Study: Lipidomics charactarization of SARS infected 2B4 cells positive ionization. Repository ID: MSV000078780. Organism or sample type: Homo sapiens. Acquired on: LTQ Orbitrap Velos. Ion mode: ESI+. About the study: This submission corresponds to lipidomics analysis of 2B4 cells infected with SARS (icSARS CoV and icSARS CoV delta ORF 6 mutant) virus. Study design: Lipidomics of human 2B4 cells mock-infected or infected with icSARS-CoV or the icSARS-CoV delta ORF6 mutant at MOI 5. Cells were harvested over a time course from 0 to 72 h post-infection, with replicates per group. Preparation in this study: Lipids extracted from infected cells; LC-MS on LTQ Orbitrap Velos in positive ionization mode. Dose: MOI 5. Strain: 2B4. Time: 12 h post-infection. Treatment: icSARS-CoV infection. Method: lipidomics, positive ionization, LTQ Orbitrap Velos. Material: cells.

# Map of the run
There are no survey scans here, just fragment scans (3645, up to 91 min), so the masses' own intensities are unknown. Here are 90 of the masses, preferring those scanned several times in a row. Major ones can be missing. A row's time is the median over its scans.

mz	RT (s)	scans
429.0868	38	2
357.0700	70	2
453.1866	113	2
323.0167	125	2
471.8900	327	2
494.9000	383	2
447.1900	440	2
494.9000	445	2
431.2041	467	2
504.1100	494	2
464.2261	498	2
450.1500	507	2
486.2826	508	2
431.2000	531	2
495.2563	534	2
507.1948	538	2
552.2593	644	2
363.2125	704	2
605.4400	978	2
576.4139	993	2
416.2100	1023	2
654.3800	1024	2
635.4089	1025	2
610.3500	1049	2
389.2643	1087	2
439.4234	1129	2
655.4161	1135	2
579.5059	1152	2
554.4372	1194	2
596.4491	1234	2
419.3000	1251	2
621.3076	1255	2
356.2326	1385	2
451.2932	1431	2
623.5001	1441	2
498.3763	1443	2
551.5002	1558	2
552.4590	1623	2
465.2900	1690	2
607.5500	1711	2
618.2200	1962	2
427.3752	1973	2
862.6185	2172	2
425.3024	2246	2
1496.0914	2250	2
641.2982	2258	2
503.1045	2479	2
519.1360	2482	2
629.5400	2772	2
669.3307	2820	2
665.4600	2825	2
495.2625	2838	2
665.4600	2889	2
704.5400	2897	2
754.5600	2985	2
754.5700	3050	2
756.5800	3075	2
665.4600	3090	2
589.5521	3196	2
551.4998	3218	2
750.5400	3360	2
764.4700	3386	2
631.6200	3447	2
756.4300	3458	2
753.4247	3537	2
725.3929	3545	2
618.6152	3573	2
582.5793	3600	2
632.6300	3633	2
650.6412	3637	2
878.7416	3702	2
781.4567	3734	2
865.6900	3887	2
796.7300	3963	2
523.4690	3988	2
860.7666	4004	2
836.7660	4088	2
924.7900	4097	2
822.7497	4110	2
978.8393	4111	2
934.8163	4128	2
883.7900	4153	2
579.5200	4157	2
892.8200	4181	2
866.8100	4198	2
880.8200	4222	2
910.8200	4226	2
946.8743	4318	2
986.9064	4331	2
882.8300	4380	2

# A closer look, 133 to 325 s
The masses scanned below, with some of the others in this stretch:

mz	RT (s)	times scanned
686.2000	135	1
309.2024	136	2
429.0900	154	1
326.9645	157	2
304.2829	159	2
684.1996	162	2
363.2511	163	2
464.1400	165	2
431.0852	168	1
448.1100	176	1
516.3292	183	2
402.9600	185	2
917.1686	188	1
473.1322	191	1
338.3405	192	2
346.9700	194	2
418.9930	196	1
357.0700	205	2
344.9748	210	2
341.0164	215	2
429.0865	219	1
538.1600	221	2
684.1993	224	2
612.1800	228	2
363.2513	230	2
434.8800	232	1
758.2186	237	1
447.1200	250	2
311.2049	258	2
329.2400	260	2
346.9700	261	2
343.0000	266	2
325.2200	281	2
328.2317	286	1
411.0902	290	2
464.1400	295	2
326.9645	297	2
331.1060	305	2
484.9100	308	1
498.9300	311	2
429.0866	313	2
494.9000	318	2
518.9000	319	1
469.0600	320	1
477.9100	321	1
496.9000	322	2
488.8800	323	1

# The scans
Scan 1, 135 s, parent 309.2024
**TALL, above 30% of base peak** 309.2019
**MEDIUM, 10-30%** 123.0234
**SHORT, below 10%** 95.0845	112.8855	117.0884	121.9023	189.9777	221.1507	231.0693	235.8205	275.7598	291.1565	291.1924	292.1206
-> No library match. No confident formula. Losses from the precursor: H2O to 291.1924. Low-mass fragments fit 95.0845 C7H11+.

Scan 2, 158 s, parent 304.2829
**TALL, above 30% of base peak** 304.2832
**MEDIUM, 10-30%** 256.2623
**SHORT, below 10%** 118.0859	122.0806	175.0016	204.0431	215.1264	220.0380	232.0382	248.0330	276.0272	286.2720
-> Assigned product ions: 286.2720 C17H36NO2+, 256.2623 C16H34NO+, 122.0806 C4H12NO3+. Tentatively N,N-bis(2-hydroxyethyl)tridecan-1-amine oxide, CCCCCCCCCCCCC[N+]([O-])(CCO)CCO or a related isomer (C17H37NO3, [M+H]+). Class: Organonitrogen compounds.

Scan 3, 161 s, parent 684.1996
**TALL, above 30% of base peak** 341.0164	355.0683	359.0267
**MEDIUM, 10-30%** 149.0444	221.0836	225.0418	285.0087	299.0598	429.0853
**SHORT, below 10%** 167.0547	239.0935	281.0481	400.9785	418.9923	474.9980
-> Likely siloxane background ion.

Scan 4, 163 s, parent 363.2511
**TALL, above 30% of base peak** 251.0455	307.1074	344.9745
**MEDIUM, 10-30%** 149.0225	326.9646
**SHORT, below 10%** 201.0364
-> Tentative composition C22H35O4+. Much of the strong signal is not assigned to this ion.

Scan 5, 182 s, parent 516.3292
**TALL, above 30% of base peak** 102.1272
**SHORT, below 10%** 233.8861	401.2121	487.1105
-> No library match. Candidate ion formulas, none certain: C30H46NO6+, score 0.11. Low-mass fragments fit 102.1272 C6H16N+.

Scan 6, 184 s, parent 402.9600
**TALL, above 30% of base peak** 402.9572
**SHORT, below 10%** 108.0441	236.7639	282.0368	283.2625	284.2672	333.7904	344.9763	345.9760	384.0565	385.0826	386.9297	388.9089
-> Likely inorganic or metal-containing ion. This scan alone may not settle the call.

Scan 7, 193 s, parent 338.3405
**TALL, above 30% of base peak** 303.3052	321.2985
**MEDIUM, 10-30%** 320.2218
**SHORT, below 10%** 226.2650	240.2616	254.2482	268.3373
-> Tentative composition C22H44NO+. This scan alone may not settle the call. Much of the strong signal is not assigned to this ion.

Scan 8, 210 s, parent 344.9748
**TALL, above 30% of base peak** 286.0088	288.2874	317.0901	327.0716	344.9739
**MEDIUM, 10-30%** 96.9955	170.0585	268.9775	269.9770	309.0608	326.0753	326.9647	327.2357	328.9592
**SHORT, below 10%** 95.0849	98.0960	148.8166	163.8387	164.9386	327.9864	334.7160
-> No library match. No confident formula. Losses from the precursor: H2O to 326.9647. Low-mass fragments fit 98.0960 C6H12N+, 95.0849 C7H11+.

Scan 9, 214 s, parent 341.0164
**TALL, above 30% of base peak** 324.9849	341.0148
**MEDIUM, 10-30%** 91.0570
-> Likely inorganic or metal-containing ion. This scan alone may not settle the call.

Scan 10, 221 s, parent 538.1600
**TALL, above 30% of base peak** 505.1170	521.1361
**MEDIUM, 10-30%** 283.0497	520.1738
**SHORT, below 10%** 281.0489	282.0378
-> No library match. Candidate ion formulas, none certain: C27H28N3O7S+, score 0.09.

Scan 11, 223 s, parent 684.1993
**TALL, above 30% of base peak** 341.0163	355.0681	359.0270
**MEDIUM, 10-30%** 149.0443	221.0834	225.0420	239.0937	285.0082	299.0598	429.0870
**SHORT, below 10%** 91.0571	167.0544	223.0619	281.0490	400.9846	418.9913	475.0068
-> Likely siloxane background ion.

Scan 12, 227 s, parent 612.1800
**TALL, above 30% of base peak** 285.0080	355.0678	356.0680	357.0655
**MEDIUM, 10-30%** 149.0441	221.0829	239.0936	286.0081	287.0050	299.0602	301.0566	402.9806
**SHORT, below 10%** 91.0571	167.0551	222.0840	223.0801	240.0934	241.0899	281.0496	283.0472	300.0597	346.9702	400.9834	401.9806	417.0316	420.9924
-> Likely siloxane background ion. This scan alone may not settle the call.

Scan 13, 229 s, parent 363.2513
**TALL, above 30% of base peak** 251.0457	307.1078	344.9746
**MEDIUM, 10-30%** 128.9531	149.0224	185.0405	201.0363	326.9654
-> Tentative composition C22H35O4+. Much of the strong signal is not assigned to this ion.

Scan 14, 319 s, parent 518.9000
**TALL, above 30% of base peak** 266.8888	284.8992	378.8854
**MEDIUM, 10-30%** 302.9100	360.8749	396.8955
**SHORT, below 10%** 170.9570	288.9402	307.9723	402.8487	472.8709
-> Likely inorganic or metal-containing ion.

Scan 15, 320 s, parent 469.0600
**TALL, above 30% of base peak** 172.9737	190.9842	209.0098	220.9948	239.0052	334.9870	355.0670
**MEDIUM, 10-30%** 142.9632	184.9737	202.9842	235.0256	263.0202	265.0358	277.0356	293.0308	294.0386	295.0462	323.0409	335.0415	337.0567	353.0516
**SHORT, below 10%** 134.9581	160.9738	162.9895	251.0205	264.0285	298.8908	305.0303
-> Likely metal adduct ion.

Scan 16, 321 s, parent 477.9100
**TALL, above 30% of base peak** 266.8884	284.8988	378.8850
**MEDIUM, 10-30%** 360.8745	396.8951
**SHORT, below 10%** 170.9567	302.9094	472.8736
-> Likely inorganic or metal-containing ion.

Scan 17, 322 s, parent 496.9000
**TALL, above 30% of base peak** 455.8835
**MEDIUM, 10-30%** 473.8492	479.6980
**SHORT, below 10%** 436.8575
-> Likely inorganic or metal-containing ion.

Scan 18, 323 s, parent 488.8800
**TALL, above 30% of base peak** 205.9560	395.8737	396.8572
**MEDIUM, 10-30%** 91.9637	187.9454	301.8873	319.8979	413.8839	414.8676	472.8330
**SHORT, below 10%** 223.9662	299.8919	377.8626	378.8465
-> Likely inorganic or metal-containing ion.

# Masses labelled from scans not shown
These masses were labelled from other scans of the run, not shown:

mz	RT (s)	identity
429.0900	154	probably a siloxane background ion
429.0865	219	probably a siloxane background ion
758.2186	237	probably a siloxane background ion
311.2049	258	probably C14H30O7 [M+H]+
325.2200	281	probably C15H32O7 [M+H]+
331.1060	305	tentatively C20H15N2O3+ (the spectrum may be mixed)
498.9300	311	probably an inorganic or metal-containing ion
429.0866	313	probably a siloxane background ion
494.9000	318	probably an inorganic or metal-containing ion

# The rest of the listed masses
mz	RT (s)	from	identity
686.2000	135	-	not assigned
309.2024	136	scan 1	not assigned
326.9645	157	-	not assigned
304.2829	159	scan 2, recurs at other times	tentatively N,N-bis(2-hydroxyethyl)tridecan-1-amine oxide or an isomer, C17H37NO3 [M+H]+, usually a lab contaminant (perhaps background, or a peak's tail)
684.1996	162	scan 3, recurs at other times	probably a siloxane background ion (perhaps background, or a peak's tail)
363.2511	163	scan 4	tentatively C22H35O4+ (the spectrum may be mixed)
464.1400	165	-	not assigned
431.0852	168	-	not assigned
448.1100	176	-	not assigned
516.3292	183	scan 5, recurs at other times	not assigned (perhaps background, or a peak's tail)
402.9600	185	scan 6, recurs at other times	probably an inorganic or metal-containing ion (perhaps background, or a peak's tail)
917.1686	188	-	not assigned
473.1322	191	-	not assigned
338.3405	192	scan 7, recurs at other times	tentatively C22H44NO+ (the spectrum may be mixed) (perhaps background, or a peak's tail)
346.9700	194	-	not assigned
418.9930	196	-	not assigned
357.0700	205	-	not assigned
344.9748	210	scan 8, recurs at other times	not assigned (perhaps background, or a peak's tail)
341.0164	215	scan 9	probably an inorganic or metal-containing ion
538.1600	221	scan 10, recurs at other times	not assigned (perhaps background, or a peak's tail)
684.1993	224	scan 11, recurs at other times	probably a siloxane background ion (perhaps background, or a peak's tail)
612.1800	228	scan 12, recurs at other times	probably a siloxane background ion (perhaps background, or a peak's tail)
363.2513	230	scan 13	tentatively C22H35O4+ (the spectrum may be mixed)
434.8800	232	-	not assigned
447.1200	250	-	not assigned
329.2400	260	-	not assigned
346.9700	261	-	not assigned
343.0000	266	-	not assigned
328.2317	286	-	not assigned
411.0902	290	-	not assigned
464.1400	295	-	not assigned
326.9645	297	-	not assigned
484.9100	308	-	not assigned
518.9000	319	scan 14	probably an inorganic or metal-containing ion
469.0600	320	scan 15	probably a metal adduct ion
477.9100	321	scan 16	probably an inorganic or metal-containing ion
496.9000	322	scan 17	probably an inorganic or metal-containing ion
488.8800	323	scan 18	probably an inorganic or metal-containing ion